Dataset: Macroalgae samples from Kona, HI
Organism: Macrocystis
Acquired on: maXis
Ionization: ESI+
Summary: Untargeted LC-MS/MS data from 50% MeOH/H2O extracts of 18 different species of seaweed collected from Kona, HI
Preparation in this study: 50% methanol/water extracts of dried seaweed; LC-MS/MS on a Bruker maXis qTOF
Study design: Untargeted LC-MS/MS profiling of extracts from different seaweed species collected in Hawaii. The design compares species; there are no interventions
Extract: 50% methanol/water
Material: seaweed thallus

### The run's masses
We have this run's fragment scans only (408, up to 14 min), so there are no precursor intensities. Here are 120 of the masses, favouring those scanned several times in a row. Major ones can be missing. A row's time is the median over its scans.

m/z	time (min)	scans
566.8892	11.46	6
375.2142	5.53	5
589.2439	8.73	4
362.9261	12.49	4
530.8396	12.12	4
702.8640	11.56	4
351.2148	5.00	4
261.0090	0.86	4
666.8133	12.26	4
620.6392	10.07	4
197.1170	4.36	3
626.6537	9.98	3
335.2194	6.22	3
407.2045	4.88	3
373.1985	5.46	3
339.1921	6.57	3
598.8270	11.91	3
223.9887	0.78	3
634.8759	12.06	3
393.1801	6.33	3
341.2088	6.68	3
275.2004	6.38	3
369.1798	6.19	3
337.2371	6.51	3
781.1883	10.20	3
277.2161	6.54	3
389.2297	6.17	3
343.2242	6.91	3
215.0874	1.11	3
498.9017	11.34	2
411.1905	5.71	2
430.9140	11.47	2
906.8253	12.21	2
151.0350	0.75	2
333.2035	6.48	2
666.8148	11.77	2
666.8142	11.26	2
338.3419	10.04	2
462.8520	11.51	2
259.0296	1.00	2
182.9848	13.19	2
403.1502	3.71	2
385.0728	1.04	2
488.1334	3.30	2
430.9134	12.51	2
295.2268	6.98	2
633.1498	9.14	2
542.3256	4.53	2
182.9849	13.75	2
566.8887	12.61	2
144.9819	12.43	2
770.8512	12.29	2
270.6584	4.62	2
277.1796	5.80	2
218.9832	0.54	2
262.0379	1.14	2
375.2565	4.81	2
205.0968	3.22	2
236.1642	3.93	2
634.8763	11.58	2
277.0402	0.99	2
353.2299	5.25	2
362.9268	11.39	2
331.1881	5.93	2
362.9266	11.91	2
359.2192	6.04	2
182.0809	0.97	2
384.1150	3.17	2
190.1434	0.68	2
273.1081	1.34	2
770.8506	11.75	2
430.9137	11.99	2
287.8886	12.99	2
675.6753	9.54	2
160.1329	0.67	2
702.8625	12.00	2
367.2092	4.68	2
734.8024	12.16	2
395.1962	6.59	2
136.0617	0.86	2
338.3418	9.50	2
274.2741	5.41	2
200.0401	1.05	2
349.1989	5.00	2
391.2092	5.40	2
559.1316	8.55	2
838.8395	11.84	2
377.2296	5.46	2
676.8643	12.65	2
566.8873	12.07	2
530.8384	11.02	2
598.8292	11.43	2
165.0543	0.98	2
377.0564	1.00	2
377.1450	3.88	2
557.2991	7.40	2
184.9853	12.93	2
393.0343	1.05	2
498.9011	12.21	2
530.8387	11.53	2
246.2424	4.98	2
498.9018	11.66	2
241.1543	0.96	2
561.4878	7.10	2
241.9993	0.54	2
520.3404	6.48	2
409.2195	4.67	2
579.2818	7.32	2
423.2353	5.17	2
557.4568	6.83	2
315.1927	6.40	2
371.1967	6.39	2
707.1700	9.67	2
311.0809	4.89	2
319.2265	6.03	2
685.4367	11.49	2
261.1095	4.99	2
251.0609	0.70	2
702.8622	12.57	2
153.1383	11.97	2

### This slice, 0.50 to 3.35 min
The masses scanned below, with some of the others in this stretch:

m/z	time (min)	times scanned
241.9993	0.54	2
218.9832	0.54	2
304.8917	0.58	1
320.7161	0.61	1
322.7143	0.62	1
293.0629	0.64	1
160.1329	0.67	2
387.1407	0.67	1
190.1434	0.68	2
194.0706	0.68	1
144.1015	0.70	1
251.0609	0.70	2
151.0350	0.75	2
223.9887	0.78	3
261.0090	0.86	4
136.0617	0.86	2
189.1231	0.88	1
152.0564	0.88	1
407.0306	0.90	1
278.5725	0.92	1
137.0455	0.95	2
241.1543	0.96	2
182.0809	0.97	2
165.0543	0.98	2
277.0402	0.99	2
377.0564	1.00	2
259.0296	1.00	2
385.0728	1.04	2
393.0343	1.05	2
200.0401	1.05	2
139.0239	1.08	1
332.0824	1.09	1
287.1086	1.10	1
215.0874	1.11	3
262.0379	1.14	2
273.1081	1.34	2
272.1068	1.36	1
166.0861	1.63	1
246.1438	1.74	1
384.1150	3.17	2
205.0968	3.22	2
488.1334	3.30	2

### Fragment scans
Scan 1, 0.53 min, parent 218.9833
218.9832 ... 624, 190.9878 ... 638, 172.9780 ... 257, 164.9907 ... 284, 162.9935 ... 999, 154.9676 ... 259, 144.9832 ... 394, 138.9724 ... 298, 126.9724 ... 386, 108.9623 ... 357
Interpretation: Likely inorganic or metal-containing ion.

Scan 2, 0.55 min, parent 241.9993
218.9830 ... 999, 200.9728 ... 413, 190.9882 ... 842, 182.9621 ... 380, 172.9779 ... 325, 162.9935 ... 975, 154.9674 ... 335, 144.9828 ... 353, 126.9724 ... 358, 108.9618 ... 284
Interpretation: Likely inorganic or metal-containing ion.

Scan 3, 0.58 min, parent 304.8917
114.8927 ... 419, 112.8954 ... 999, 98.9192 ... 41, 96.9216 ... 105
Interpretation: Likely inorganic or metal-containing ion.

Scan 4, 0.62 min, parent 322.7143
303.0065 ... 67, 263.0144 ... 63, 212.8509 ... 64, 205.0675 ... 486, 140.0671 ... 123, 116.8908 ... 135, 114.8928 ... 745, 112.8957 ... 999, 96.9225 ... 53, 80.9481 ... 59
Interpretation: Likely inorganic or metal-containing ion.

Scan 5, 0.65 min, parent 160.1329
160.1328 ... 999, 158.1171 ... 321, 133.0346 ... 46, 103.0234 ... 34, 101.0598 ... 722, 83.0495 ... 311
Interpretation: Composition C8H18NO2+; not identified further.
Peaks: m/z 83.0495 C5H7O+ | m/z 101.0598 C5H9O2+ | m/z 160.1328 C8H18NO2+ precursor

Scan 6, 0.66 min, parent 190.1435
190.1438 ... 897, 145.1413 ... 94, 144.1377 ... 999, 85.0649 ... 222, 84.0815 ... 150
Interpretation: Ion C9H20NO3+, likely [M+H]+ of C9H19NO3; structure open.
Peaks: m/z 84.0815 C5H10N+ | m/z 85.0649 C5H9O+ | m/z 144.1377 C8H18NO+ | m/z 190.1438 C9H20NO3+ precursor

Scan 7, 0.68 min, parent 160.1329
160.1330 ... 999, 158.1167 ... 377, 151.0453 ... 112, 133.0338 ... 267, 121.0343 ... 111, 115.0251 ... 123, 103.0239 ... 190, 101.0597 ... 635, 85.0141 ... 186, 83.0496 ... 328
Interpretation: Composition C8H18NO2+; not identified further.

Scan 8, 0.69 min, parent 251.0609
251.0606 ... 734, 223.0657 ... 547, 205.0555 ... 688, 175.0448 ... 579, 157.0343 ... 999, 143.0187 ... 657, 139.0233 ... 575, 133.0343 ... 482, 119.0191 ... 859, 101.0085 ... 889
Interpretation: Neutral losses: CO to 223.0657, CH2O2 to 205.0555, C5H8O4 to 119.0191.

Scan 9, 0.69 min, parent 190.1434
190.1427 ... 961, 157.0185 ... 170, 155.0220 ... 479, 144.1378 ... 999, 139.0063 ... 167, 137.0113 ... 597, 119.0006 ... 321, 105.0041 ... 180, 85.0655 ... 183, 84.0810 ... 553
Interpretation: Ion C9H20NO3+, likely [M+H]+ of C9H19NO3; structure open.

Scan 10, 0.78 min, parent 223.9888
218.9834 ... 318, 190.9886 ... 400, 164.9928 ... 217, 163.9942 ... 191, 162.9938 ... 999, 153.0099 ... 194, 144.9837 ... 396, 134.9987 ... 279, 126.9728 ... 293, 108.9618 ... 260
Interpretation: Likely inorganic or metal-containing ion.

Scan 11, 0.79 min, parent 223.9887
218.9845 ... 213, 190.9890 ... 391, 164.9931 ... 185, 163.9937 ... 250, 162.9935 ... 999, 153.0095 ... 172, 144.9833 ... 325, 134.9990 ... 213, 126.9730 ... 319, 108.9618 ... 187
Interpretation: Likely inorganic or metal-containing ion.

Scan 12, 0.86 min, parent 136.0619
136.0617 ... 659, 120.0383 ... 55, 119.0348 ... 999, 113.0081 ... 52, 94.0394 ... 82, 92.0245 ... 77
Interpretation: Composition C5H6N5+; not identified further.
Peaks: m/z 92.0245 C4H2N3+ | m/z 94.0394 C4H4N3+ | m/z 119.0348 C5H3N4+ | m/z 136.0617 C5H6N5+ precursor

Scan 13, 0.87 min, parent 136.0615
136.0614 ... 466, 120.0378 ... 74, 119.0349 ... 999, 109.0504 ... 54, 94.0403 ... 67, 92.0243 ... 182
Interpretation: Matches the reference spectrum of Adenine. Formula C5H5N5, ion [M+H]+, structure n1c[nH]c2ncnc(N)c12.
Peaks: m/z 92.0243 C4H2N3+ | m/z 94.0403 C4H4N3+ | m/z 109.0504 C4H5N4+ | m/z 119.0349 C5H3N4+ | m/z 136.0614 C5H6N5+ precursor

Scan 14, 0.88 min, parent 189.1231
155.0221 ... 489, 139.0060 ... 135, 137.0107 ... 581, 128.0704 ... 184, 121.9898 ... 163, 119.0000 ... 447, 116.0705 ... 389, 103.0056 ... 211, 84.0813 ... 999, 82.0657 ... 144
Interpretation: Ion C8H17N2O3+, likely [M+H]+ of C8H16N2O3; structure open. Some main peaks are unassigned, so the spectrum may be mixed.

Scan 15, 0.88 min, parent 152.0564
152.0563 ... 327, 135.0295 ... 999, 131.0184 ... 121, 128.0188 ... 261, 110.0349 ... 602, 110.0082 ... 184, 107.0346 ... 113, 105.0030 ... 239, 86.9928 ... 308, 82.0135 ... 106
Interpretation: Composition C5H6N5O+; not identified further.
Peaks: m/z 107.0346 C4H3N4+ | m/z 110.0349 C4H4N3O+ | m/z 135.0295 C5H3N4O+ | m/z 152.0563 C5H6N5O+ precursor

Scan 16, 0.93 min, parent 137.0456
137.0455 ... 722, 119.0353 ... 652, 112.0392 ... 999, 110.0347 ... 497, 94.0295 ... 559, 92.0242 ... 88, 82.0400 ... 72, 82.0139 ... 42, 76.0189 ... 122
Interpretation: Ion C5H5N4O+, likely [M+H]+ of C5H4N4O; structure open.

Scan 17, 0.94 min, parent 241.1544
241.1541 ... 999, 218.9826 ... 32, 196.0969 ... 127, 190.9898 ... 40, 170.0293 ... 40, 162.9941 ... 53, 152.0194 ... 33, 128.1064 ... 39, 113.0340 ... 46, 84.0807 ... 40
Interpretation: Tentative composition C12H21N2O3+.

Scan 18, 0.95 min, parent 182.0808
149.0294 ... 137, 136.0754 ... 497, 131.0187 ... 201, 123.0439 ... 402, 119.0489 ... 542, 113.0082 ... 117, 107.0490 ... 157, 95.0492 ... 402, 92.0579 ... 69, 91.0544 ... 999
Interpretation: [M+H]+ of C9H11NO3. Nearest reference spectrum Tyrosine, NC(Cc1ccc(O)cc1)C(=O)O; the fit is partial, so an isomer is as likely.
Peaks: m/z 91.0544 C7H7+ | m/z 95.0492 C6H7O+ | m/z 107.0490 C7H7O+ | m/z 119.0489 C8H7O+ | m/z 123.0439 C7H7O2+ | m/z 136.0754 C8H10NO+

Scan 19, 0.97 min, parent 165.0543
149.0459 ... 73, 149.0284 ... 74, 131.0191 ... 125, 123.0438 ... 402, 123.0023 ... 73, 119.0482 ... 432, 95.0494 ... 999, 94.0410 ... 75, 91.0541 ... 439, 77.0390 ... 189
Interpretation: Appears at about the same time as scan 18, and together they fit one molecule, C9H11NO3, as [M+H]+ there and [M+H-NH3]+ here. So this ion is probably C9H9O3+.
Peaks: m/z 77.0390 C6H5+ | m/z 91.0541 C7H7+ | m/z 95.0494 C6H7O+ | m/z 119.0482 C8H7O+ | m/z 123.0438 C7H7O2+

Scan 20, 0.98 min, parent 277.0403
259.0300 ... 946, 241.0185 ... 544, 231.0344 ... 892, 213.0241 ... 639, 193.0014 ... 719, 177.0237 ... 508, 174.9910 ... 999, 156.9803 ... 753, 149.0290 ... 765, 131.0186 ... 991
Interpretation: Neutral losses: H2O to 259.0300, 2 H2O to 241.0185, CH2O2 to 231.0344, CH2O2 + H2O to 213.0241.

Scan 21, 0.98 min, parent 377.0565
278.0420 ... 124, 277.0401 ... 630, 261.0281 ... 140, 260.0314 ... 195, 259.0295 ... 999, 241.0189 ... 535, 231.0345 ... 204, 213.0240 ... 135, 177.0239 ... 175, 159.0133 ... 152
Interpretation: C18H12F3N2O2S+ fits the precursor's mass; [M+H]+ of C18H11F3N2O2S. Structure not assigned.
Peaks: m/z 177.0239 C9H7NOS+• | m/z 213.0240 C12H7NOS+• | m/z 261.0281 C13H7F2N2S+

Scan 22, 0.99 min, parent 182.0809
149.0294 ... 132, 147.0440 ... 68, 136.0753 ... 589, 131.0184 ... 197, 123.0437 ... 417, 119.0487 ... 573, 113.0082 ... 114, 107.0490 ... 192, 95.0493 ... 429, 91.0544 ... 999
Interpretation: Level 2: Tyrosine | C9H11NO3 | [M+H]+ | NC(Cc1ccc(O)cc1)C(=O)O.
Peaks: m/z 91.0544 C7H7+ benzyl/tropylium | m/z 95.0493 C6H7O+ | m/z 107.0490 C7H7O+ hydroxybenzyl | m/z 119.0487 C8H7O+ | m/z 123.0437 C7H7O2+ | m/z 136.0753 C8H10NO+ tyrosine immonium | m/z 147.0440 C9H7O2+

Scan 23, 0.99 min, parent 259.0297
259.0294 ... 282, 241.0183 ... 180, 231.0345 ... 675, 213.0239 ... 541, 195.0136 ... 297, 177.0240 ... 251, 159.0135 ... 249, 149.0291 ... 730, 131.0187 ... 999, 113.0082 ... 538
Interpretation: Neutral losses: H2O to 241.0183, CO to 231.0345, CH2O2 to 213.0239, CH2O2 + H2O to 195.0136.

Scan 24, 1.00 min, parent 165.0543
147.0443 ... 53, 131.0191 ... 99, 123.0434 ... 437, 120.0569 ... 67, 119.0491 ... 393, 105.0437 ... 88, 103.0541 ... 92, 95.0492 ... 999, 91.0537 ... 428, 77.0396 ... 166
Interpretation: Appears at about the same time as scan 22, and together they fit one molecule, C9H11NO3, as [M+H]+ there and [M+H-NH3]+ here. So this ion is probably C9H9O3+.
Peaks: m/z 91.0537 C7H7+ | m/z 95.0492 C6H7O+ | m/z 103.0541 C8H7+ | m/z 119.0491 C8H7O+ | m/z 123.0434 C7H7O2+ | m/z 147.0443 C9H7O2+

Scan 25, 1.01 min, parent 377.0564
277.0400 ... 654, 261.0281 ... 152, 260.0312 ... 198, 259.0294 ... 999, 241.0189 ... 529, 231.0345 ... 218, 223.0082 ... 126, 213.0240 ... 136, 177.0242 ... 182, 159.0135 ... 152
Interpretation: Formula only (level 4): C18H11F3N2O2S, [M+H]+.
Peaks: m/z 159.0135 C9H5NS+• | m/z 177.0242 C9H7NOS+• | m/z 213.0240 C12H7NOS+• | m/z 261.0281 C13H7F2N2S+

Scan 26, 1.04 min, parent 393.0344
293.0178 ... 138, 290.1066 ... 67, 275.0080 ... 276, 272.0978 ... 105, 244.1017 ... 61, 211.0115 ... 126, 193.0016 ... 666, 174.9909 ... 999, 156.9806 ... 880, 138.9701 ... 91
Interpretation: Formula candidates: C11H13N4O10S+ 0.31.

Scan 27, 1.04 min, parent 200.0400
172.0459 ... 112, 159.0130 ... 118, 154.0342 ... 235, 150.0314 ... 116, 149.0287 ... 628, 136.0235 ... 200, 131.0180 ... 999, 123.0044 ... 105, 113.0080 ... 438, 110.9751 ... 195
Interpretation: Neutral losses: CO to 172.0459, CH2O2 to 154.0342, CH2O2 + H2O to 136.0235.

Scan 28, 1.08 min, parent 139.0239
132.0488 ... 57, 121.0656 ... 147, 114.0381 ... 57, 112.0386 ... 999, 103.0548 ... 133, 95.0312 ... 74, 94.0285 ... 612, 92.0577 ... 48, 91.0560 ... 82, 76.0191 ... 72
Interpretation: Unassigned.

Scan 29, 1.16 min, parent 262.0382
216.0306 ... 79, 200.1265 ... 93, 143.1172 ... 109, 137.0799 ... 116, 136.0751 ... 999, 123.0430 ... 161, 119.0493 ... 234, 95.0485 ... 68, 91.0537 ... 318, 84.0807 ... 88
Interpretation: Ion C9H12NO6S+, likely [M+H]+ of C9H11NO6S; structure open. A better scan would help confirm this.
Ranked candidates for C9H11NO6S [M+H]+: tyrosine O-sulfate, NC(Cc1ccc(OS(=O)(=O)O)cc1)C(=O)O 32% | N-sulfotyrosine, O=C(O)C(Cc1ccc(O)cc1)NS(=O)(=O)O 11% | something else 57%
Peaks: m/z 84.0807 C5H10N+ | m/z 91.0537 C7H7+ | m/z 95.0485 C6H7O+ | m/z 119.0493 C8H7O+ | m/z 123.0430 C7H7O2+ | m/z 136.0751 C8H10NO+

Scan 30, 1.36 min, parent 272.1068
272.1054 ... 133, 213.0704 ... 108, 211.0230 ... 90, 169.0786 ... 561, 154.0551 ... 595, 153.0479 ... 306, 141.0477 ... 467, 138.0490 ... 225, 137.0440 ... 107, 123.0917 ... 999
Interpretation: Ion C11H18N3O3S+, likely [M+H]+ of C11H17N3O3S; structure open.
Ranked candidates for C11H17N3O3S [M+H]+: CSc1c(CC(NC(C)=O)C(=O)[O-])[n+](C)cn1C (in silico) 17% | something else 83%
Peaks: m/z 123.0917 C7H11N2+ | m/z 138.0490 C8H10S+• | m/z 141.0477 C6H9N2S+ | m/z 153.0479 C7H9N2S+ | m/z 154.0551 C7H10N2S+• | m/z 169.0786 C8H13N2S+ | m/z 272.1054 C11H18N3O3S+ precursor

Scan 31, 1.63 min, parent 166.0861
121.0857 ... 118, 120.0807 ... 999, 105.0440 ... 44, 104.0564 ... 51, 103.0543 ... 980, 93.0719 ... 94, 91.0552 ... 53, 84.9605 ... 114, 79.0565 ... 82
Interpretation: Tentative composition C9H12NO2+. The call may need more than this one scan.
Ranked candidates for C9H11NO2 [M+H]+: Phenylalanine, NC(Cc1ccccc1)C(=O)O 16% | something else 84%
Peaks: m/z 103.0543 C8H7+ | m/z 120.0807 C8H10N+

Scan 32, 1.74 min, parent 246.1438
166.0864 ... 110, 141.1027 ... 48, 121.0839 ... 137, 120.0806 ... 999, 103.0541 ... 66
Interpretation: Ion C10H20N3O4+, likely [M+H]+ of C10H19N3O4; structure open. A better scan would help confirm this.
Ranked candidates for C10H19N3O4 [M+H]+: Asn-Leu, CC(C)CC(NC(=O)C(N)CC(N)=O)C(=O)O 20% | something else 80%
Peaks: m/z 103.0541 C8H7+ | m/z 120.0806 C8H10N+ | m/z 141.1027 C7H13N2O+ | m/z 166.0864 C9H12NO2+

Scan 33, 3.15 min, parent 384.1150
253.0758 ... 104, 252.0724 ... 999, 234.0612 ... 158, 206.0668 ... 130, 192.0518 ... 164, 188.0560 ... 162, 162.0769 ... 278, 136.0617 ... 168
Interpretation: Putatively S-N6-succinyladenosine (C14H17N5O8, [M+H]+): O=C(O)CC(Nc1ncnc2c1ncn2C1OC(CO)C(O)C1O)C(=O)O No standard was run, so an isomer is possible.
Peaks: m/z 136.0617 C5H6N5+ protonated adenine | m/z 162.0769 C7H8N5+ | m/z 192.0518 C7H6N5O2+ | m/z 206.0668 C8H8N5O2+ | m/z 252.0724 C9H10N5O4+

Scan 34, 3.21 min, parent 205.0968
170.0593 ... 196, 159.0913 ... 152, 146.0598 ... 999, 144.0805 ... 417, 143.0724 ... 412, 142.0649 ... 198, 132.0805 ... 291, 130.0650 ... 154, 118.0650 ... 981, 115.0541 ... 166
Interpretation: C11H12N2O2, seen as [M+H]+. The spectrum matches Tryptophan, NC(Cc1c[nH]c2ccccc12)C(=O)O (MSI level 2). A positional isomer or stereoisomer could give the same spectrum.
Peaks: m/z 115.0541 C9H7+ | m/z 118.0650 C8H8N+ | m/z 130.0650 C9H8N+ indolylmethyl (quinolinium) | m/z 132.0805 C9H10N+ | m/z 142.0649 C10H8N+ | m/z 143.0724 C10H9N+• | m/z 144.0805 C10H10N+ | m/z 146.0598 C9H8NO+ | m/z 159.0913 C10H11N2+ tryptophan immonium | m/z 170.0593 C11H8NO+

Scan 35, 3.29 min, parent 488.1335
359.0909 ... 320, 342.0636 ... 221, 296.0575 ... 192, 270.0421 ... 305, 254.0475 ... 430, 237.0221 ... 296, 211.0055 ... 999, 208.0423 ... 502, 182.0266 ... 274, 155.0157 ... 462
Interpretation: Formula candidates: C19H26N3O10S+ 0.19. Neutral losses: C5H7NO3 to 359.0909.

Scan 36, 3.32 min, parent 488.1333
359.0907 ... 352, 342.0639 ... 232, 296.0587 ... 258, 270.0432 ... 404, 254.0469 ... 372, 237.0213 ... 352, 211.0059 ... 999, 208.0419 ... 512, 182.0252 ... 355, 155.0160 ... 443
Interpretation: Neutral losses: C5H7NO3 to 359.0907.

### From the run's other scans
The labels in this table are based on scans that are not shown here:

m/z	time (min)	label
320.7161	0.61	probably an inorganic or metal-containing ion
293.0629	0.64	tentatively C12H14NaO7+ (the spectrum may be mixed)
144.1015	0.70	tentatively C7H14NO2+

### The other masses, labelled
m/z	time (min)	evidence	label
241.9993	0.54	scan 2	probably an inorganic or metal-containing ion
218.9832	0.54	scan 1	probably an inorganic or metal-containing ion
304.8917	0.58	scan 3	probably an inorganic or metal-containing ion
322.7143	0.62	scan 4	probably an inorganic or metal-containing ion
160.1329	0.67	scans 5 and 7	C8H18NO2+
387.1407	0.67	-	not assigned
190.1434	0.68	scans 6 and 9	probably C9H19NO3 [M+H]+
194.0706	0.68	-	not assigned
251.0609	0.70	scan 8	not assigned
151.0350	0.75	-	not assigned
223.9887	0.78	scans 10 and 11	probably an inorganic or metal-containing ion
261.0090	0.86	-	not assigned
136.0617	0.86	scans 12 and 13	putatively Adenine, C5H5N5 [M+H]+
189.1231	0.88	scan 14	probably C8H16N2O3 [M+H]+ (the spectrum may be mixed)
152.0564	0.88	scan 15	C5H6N5O+
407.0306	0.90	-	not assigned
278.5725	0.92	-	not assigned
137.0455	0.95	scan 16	probably C5H4N4O [M+H]+
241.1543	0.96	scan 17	tentatively C12H21N2O3+
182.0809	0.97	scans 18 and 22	putatively Tyrosine, C9H11NO3 [M+H]+
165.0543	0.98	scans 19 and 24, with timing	probably [M+H-NH3]+ of the molecule that gives 182.0809 (putatively Tyrosine)
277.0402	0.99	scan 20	not assigned
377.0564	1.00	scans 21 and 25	probably C18H11F3N2O2S [M+H]+
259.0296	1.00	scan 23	not assigned
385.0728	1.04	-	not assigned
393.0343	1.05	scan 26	not assigned
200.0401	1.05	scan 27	not assigned
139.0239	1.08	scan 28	not assigned
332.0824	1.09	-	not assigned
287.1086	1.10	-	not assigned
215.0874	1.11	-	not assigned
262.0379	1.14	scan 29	probably C9H11NO6S [M+H]+
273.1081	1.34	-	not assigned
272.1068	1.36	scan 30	probably C11H17N3O3S [M+H]+
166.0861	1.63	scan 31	tentatively C9H12NO2+
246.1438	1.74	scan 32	probably C10H19N3O4 [M+H]+
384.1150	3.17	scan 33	putatively S-N6-succinyladenosine, C14H17N5O8 [M+H]+
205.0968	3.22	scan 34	putatively Tryptophan, C11H12N2O2 [M+H]+
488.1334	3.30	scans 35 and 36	not assigned

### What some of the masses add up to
- At 0.97 min, 2 masses probably come from one molecule, putatively Tyrosine (C9H11NO3): 182.0809 [M+H]+ and 165.0543 [M+H-NH3]+.